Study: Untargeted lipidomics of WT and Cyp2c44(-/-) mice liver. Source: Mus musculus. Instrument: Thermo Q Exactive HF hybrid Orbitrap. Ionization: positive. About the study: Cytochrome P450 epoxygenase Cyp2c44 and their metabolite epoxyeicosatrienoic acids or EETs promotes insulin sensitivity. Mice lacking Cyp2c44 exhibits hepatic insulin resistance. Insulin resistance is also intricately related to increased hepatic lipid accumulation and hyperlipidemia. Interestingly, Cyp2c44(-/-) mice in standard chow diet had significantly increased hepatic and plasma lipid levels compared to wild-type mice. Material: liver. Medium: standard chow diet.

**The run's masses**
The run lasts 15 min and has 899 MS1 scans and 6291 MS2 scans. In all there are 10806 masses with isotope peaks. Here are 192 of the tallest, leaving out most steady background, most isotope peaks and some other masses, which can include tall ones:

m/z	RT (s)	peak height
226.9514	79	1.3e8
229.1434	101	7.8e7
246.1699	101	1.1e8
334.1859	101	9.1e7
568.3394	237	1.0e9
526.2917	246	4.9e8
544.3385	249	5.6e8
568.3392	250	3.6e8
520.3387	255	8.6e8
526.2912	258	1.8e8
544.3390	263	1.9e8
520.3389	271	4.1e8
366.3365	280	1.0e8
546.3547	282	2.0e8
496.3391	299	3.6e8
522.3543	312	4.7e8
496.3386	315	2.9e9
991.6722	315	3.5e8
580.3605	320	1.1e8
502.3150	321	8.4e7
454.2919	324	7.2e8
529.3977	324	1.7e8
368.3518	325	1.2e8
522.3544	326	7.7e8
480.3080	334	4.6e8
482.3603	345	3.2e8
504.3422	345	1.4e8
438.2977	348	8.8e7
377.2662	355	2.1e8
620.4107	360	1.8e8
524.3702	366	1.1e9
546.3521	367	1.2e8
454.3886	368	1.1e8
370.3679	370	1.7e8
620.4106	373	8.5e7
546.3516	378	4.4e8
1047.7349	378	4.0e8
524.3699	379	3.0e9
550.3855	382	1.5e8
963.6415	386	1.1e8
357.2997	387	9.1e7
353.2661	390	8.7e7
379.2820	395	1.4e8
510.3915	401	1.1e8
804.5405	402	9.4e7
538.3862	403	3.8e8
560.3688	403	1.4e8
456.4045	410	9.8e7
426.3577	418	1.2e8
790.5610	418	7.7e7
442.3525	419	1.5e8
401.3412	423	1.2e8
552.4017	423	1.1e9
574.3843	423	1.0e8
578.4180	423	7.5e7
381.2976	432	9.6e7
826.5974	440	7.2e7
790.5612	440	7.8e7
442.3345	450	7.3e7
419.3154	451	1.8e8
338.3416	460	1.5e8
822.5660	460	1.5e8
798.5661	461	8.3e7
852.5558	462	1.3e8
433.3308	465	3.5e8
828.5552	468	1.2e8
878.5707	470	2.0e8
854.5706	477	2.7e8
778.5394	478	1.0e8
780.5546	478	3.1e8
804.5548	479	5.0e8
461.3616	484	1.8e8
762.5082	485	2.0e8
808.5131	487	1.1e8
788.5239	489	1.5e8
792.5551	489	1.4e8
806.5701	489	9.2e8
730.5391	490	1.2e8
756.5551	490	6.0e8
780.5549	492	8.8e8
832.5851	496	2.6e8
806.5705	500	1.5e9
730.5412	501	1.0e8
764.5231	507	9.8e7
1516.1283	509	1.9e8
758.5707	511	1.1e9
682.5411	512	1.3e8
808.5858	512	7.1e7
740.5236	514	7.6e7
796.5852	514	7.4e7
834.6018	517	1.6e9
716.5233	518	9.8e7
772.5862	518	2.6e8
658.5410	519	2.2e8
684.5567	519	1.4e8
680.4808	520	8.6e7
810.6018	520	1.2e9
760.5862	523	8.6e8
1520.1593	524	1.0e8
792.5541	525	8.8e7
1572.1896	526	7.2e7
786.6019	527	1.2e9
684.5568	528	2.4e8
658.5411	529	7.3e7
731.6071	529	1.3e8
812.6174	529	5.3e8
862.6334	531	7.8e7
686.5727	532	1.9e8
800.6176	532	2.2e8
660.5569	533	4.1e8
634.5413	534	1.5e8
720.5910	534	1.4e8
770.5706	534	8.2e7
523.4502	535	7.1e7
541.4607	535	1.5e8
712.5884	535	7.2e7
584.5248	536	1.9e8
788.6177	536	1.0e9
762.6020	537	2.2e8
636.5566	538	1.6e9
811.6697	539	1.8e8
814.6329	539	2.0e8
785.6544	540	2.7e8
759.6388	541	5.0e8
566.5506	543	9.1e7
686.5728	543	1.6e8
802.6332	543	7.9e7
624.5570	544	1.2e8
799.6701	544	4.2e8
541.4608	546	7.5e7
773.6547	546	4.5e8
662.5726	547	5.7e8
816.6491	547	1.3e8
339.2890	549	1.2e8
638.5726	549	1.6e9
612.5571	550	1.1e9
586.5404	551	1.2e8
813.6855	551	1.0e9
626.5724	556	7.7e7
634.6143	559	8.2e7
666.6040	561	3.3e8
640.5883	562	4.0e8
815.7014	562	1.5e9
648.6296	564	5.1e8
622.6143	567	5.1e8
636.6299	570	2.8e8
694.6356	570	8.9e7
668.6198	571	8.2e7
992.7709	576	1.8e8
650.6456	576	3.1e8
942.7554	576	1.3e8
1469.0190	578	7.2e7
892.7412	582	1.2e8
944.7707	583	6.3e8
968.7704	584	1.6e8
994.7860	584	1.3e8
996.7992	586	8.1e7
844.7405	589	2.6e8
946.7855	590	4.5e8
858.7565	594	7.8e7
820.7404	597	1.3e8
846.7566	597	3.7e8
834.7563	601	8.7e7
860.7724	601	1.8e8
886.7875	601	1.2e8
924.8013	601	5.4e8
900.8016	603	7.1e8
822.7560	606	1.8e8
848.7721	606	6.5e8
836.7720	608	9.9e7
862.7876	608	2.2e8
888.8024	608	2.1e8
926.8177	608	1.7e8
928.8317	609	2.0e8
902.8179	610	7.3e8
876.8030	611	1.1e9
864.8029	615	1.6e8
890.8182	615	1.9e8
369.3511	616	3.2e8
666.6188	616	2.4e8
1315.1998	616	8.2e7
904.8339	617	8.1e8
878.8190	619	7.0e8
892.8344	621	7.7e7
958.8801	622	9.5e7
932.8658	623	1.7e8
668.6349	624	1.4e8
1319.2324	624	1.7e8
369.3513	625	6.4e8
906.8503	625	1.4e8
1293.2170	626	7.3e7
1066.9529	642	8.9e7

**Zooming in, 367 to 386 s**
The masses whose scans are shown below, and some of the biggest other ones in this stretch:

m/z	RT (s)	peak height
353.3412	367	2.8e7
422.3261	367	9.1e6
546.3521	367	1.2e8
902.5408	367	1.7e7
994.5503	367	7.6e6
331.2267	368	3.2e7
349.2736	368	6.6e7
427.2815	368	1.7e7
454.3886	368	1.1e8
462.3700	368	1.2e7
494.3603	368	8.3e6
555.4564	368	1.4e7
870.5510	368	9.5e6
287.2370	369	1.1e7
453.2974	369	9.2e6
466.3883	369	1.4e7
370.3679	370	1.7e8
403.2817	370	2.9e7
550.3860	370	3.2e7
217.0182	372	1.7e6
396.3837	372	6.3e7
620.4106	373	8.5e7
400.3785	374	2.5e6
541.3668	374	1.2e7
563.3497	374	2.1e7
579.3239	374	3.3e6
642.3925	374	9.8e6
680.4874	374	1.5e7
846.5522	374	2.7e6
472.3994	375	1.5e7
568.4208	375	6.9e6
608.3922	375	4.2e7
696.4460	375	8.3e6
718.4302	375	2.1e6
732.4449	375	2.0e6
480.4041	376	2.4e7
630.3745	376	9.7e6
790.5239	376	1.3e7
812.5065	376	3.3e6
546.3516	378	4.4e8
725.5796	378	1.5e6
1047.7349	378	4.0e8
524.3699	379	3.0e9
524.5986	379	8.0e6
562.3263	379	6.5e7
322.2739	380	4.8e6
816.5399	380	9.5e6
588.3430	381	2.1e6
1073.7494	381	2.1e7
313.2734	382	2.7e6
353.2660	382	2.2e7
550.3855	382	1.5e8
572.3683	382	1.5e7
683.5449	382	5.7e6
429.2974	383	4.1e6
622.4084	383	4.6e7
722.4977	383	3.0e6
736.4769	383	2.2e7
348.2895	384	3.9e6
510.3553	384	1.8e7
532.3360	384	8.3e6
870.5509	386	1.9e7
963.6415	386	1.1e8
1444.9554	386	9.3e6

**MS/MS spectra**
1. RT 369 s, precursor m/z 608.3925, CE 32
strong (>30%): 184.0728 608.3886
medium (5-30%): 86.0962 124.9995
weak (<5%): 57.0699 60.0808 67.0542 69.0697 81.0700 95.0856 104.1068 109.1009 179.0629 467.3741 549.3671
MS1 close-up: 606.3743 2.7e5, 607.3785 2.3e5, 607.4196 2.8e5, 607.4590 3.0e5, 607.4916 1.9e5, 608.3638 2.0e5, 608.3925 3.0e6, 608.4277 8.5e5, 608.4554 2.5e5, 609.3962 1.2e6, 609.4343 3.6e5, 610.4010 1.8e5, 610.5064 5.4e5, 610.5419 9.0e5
Tentatively the lipid PC 22:1;O (C30H58NO9P, [M+H]+). (p = 0.67)

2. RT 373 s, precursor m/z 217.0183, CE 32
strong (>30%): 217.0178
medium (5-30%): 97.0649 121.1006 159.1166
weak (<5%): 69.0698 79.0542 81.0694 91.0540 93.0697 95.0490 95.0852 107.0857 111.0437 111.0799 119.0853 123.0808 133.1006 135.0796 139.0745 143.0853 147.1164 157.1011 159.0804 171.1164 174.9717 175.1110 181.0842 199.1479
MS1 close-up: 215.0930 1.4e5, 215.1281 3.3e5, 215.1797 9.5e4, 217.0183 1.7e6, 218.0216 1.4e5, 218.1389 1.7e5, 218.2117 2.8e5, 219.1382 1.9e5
Neutral losses: C3H6 to 174.9717. Low-mass fragments fit 93.0697 C7H9+, 91.0540 C7H7+, 79.0542 C6H7+.

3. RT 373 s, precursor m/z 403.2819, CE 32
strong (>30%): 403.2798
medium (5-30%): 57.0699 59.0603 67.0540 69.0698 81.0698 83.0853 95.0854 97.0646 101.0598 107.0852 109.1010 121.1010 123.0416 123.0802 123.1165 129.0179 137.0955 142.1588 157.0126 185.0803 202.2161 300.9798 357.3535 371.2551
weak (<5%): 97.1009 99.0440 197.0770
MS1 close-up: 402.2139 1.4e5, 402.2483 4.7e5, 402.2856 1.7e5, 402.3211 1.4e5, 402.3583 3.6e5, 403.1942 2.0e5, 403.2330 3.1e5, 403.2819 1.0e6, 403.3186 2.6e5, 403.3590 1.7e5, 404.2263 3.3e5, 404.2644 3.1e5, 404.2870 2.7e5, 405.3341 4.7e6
Neutral losses: CH4O to 371.2551. Tentative composition C23H40NaO4+. (p = 0.70) The spectrum may be mixed.

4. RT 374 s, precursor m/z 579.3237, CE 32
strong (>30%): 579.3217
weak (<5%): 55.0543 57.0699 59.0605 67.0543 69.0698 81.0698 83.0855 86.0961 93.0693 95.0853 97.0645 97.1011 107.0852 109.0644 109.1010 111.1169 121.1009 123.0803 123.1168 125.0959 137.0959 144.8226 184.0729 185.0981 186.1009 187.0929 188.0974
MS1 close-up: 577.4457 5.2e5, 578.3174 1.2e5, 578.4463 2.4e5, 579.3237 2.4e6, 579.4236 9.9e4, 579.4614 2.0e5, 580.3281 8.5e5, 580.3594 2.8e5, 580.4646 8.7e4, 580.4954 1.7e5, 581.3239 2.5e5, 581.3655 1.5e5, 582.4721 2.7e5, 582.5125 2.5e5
Low-mass fragments fit 109.1010 C8H13+, 95.0853 C7H11+, 83.0855 C6H11+, 81.0698 C6H9+, 69.0698 C5H9+.

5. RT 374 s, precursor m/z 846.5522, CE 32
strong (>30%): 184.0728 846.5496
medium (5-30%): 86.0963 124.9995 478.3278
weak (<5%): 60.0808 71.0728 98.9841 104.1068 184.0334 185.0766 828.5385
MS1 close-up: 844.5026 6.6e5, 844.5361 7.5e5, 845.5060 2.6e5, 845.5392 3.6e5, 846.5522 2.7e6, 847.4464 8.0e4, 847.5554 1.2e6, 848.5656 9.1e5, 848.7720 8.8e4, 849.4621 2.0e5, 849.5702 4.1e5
Tentatively the lipid PC 36:4;O4 (C44H80NO12P, [M+H]+). (p = 0.51)

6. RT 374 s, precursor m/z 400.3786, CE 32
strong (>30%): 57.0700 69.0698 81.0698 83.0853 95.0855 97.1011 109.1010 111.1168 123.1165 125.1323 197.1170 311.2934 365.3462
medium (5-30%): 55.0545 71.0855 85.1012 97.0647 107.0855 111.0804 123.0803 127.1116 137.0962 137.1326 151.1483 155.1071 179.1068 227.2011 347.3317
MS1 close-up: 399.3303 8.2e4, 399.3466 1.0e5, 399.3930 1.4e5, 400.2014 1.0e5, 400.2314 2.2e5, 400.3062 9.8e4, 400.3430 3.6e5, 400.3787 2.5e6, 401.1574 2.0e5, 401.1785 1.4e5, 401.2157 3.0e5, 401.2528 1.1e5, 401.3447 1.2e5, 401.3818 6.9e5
Tentative composition C24H50NO3+. (p = 0.70)

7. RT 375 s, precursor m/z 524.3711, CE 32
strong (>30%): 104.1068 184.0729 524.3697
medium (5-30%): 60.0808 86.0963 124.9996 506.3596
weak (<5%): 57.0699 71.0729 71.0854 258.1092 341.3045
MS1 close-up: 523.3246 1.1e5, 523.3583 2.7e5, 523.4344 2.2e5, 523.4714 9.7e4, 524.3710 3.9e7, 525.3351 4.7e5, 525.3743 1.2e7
Fragments are those of a lysophosphatidylcholine. Mass fits LPC 18:0, C26H54NO7P, as [M+H]+.

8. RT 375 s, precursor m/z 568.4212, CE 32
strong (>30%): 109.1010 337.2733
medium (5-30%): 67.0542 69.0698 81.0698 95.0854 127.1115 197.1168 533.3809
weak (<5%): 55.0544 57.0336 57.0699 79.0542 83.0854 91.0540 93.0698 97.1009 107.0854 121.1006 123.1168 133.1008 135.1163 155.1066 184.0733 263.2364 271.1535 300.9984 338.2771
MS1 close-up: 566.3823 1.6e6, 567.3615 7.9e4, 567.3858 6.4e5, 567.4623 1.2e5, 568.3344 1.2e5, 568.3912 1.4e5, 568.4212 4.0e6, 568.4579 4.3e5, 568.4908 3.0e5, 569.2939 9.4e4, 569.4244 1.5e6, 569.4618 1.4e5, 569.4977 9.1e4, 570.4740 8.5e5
Neutral losses: H2O + NH3 to 533.3809. Low-mass fragments fit 109.1010 C8H13+, 95.0854 C7H11+, 81.0698 C6H9+, 69.0698 C5H9+, 67.0542 C5H7+. Ranked ion formulas (unconfirmed): C32H58NO7+, score 0.74.

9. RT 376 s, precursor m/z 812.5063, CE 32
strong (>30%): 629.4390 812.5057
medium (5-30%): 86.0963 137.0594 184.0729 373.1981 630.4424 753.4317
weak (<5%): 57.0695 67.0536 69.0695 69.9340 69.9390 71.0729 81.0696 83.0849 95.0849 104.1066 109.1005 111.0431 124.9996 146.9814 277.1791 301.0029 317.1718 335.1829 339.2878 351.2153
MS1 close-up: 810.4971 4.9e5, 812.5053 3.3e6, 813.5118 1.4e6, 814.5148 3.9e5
Neutral losses: C3H9N to 753.4317. Tentative composition C41H76NNaO11P+. (p = 0.77).
Possible structures for C41H77NO11P [M+Na]+ (probability): CCCCCCCCCCCCCCCC(=O)OCC(COP(=O)(O)OCC[N+](C)(C)C)OC(=O)CCCCCCCC(C=CC=O)OC1CCCCO1, p=0.44 | not listed, p=0.56

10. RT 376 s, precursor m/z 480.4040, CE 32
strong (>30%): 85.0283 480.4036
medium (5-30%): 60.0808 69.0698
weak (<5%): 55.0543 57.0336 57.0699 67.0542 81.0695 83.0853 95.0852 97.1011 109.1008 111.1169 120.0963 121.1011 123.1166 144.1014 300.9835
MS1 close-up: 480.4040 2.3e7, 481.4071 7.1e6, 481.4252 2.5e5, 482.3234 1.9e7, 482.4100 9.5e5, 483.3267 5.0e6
Tentative composition C29H54NO4+. This spectrum alone may not be enough to confirm it. (p = 0.64)

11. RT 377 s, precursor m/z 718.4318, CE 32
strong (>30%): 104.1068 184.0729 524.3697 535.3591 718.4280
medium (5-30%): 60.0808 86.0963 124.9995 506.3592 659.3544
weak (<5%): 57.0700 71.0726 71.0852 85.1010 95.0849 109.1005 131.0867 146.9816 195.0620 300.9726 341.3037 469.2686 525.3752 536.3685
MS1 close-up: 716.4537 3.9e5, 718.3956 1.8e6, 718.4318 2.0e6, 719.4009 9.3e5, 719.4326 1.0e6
Neutral losses: C3H9N to 659.3544. Low-mass fragments fit 104.1068 C5H14NO+, 86.0963 C5H12N+, 60.0808 C3H10N+.

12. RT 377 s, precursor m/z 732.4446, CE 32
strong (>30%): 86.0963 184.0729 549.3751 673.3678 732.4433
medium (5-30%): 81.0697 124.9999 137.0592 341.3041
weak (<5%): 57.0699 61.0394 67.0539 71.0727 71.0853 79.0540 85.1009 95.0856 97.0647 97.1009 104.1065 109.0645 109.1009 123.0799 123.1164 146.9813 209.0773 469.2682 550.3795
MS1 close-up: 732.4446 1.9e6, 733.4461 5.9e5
Neutral losses: C3H9N to 673.3678. Low-mass fragments fit 86.0963 C5H12N+, 81.0697 C6H9+. Ranked ion formulas (unconfirmed): C42H63NNaO8+, score 0.09.

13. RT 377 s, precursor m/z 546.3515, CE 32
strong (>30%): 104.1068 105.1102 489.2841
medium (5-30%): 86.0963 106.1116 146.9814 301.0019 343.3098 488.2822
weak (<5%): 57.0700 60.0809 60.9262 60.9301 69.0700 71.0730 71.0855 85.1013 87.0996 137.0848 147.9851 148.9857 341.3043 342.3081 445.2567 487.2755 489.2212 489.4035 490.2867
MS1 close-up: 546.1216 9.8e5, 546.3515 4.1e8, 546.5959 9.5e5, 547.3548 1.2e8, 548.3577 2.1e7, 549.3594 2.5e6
Elutes with scan 7, and the two masses fit one molecule, C26H54NO7P, as [M+H]+ there and [M+Na]+ here. Probably LPC 18:0, C26H54NO7P, as [M+Na]+. (p = 0.88)

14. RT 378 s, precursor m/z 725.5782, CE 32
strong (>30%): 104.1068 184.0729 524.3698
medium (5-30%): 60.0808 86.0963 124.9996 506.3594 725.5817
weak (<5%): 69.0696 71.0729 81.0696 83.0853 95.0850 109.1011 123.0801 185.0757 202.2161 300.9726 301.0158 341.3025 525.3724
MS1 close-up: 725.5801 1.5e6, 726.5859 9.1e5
Low-mass fragments fit 104.1068 C5H14NO+, 86.0963 C5H12N+, 60.0808 C3H10N+.

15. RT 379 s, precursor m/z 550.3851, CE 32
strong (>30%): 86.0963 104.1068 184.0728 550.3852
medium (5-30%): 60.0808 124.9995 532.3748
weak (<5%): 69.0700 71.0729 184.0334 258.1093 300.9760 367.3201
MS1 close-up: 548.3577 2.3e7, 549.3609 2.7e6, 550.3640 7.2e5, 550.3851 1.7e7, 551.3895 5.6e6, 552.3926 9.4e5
Lipid: LPC 20:1 (C28H56NO7P, [M+H]+).

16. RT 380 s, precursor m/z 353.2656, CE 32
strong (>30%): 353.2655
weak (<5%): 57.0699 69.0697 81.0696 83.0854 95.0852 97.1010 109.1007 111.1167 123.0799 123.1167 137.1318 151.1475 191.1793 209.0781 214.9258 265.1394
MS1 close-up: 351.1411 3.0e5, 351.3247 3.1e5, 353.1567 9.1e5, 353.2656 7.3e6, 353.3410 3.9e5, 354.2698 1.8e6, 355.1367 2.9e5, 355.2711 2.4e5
Tentatively the lipid MG 16:0 (C19H38O4, [M+Na]+). This ion alone may not settle the call. (p = 0.50)

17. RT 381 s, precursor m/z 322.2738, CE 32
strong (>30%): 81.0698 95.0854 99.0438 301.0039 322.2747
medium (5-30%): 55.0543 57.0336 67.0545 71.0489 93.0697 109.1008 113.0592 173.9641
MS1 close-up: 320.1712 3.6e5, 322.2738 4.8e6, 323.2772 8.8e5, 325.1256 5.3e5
Tentative composition C20H36NO2+. (p = 0.74)

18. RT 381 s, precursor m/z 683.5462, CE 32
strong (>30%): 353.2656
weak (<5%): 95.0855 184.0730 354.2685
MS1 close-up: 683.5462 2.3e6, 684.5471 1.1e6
Comes out with scan 16, and together they fit one molecule, C19H38O4, as [M+Na]+ there and [2M+Na]+ here. That would make the ion C38H76NaO8+.

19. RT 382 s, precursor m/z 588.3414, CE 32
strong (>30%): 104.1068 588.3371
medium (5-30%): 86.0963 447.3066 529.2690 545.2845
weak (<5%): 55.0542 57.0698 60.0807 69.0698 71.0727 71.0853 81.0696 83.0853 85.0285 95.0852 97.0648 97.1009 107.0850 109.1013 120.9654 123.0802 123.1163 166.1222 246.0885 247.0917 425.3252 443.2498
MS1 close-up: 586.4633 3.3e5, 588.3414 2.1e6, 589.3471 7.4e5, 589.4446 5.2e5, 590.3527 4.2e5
Appears at about the same time as scan 15, and the two masses fit one molecule, C28H56NO7P, as [M+H]+ there and [M+K]+ here. Going by this scan only: Neutral losses: C3H9N to 529.2690. Low-mass fragments fit 104.1068 C5H14NO+, 95.0852 C7H11+, 86.0963 C5H12N+, 69.0698 C5H9+.

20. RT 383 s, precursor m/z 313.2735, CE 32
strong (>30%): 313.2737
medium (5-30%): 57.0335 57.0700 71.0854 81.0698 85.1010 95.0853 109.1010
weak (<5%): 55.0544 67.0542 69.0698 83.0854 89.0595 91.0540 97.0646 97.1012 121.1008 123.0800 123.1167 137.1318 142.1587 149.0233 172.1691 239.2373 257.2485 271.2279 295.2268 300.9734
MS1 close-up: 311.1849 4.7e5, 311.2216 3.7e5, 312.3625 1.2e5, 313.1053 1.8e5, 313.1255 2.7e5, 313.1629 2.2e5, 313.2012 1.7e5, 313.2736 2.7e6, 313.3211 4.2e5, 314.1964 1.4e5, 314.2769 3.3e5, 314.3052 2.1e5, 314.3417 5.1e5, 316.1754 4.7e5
Probably MG 16:0, C19H38O4, as [M+H-H2O]+. (p = 0.90)

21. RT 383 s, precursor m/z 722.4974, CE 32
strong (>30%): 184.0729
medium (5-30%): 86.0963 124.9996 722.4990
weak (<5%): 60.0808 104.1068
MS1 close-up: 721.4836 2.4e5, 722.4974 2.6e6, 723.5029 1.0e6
Tentatively the lipid PC 29:1;O2 (C37H72NO10P, [M+H]+). (p = 0.52)

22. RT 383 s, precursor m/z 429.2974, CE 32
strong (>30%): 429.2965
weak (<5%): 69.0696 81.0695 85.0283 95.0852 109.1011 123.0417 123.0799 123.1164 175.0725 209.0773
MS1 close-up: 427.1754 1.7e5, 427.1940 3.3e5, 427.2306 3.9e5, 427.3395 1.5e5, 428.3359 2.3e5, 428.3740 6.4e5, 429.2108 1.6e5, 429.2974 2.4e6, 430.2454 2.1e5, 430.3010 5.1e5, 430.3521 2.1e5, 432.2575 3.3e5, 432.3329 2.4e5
Low-mass fragments fit 109.1011 C8H13+, 95.0852 C7H11+, 85.0283 C4H5O2+, 81.0695 C6H9+, 69.0696 C5H9+. Ranked ion formulas (unconfirmed): C25H42NaO4+, score 0.75. Top candidate: [M+Na]+ of C25H42O4.

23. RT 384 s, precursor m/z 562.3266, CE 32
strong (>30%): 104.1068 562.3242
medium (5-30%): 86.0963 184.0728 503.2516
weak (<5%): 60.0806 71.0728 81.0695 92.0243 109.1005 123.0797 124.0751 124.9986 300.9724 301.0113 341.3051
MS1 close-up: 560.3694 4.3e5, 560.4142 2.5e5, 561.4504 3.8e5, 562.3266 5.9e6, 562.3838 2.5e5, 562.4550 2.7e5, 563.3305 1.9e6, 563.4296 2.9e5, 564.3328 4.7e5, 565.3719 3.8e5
Comes out with scan 7, and together they fit one molecule, C26H54NO7P, as [M+H]+ there and [M+K]+ here. Neutral losses: C3H9N to 503.2516. Tentatively the lipid LPC 18:0 (C26H54NO7P, [M+K]+). (p = 0.56)

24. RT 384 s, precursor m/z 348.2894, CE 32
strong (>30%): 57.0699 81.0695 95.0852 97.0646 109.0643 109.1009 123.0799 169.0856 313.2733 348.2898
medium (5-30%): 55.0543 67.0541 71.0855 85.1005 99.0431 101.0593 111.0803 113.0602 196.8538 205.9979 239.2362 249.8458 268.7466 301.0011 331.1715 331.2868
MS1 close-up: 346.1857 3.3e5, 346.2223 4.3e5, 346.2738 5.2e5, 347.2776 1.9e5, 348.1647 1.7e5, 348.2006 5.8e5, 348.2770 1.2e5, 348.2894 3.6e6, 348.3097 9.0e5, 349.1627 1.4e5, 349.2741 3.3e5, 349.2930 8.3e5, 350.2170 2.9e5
Tentative composition C22H38NO2+. (p = 0.72)

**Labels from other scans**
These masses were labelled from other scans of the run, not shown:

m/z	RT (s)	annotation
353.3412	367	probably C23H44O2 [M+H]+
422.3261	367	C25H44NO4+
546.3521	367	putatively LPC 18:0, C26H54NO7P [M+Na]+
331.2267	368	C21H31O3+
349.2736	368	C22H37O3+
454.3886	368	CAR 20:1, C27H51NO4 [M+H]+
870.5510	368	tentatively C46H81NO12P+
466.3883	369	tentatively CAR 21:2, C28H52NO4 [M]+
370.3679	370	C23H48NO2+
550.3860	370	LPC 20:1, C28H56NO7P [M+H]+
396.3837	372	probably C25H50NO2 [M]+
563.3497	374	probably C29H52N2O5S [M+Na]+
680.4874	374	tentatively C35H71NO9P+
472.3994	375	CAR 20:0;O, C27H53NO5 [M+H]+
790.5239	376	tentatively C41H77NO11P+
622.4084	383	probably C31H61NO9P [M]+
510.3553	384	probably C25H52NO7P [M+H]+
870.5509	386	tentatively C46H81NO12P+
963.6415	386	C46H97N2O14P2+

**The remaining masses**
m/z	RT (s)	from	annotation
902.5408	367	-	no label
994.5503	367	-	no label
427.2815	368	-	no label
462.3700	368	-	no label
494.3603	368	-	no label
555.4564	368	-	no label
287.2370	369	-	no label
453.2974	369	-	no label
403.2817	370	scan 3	tentatively C23H40NaO4+ (the spectrum may be mixed)
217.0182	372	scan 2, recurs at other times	no label (perhaps background, or a peak's tail)
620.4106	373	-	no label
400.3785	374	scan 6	tentatively C24H50NO3+
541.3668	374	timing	probably [M+H]+ of the molecule that gives 563.3497 (C29H52N2O5S)
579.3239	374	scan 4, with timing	probably [M+K]+ of the molecule that gives 563.3497 (C29H52N2O5S)
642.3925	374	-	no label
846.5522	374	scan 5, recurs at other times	tentatively PC 36:4;O4, C44H80NO12P [M+H]+ (perhaps background, or a peak's tail)
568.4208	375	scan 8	no label
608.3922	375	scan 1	tentatively PC 22:1;O, C30H58NO9P [M+H]+
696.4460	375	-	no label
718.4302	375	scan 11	no label
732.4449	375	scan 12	no label
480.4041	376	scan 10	tentatively C29H54NO4+
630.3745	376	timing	probably [M+Na]+ of the molecule that gives 608.3922 (tentatively PC 22:1;O)
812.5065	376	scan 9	tentatively C41H76NNaO11P+
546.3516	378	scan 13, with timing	probably [M+Na]+ of the molecule that gives 524.3699 (LPC 18:0)
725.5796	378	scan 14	no label
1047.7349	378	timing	probably [2M+H]+ of the molecule that gives 524.3699 (LPC 18:0)
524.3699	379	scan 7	LPC 18:0, C26H54NO7P [M+H]+
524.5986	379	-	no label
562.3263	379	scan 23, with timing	probably [M+K]+ of the molecule that gives 524.3699 (LPC 18:0)
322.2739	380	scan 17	tentatively C20H36NO2+
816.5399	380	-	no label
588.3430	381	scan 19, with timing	probably [M+K]+ of the molecule that gives 550.3855 (LPC 20:1)
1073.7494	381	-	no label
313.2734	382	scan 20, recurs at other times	likely MG 16:0, C19H38O4 [M+H-H2O]+ (perhaps background, or a peak's tail)
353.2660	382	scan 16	tentatively MG 16:0, C19H38O4 [M+Na]+
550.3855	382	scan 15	LPC 20:1, C28H56NO7P [M+H]+
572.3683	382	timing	probably [M+Na]+ of the molecule that gives 550.3855 (LPC 20:1)
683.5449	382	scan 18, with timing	probably [2M+Na]+ of the molecule that gives 353.2660 (tentatively MG 16:0)
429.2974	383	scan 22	no label
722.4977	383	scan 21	tentatively PC 29:1;O2, C37H72NO10P [M+H]+
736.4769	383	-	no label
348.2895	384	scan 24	tentatively C22H38NO2+
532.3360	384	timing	probably [M+Na]+ of the molecule that gives 510.3553 (C25H52NO7P)
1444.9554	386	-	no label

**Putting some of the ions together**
- At 374 s, 3 masses probably come from one molecule, C29H52N2O5S: 563.3497 [M+Na]+, 541.3668 [M+H]+ and 579.3239 [M+K]+.
- At 375 s, 2 masses probably come from one molecule, tentatively PC 22:1;O (C30H58NO9P): 608.3922 [M+H]+ and 630.3745 [M+Na]+.
- At 379 s, 4 masses probably come from one molecule, LPC 18:0 (C26H54NO7P): 524.3699 [M+H]+, 546.3516 [M+Na]+, 562.3263 [M+K]+ and 1047.7349 [2M+H]+.
- At 382 s, 3 masses probably come from one molecule, LPC 20:1 (C28H56NO7P): 550.3855 [M+H]+, 572.3683 [M+Na]+ and 588.3430 [M+K]+.
- At 382 s, 2 masses probably come from one molecule, tentatively MG 16:0 (C19H38O4): 353.2660 [M+Na]+ and 683.5449 [2M+Na]+.
- At 384 s, 2 masses probably come from one molecule, C25H52NO7P: 510.3553 [M+H]+ and 532.3360 [M+Na]+.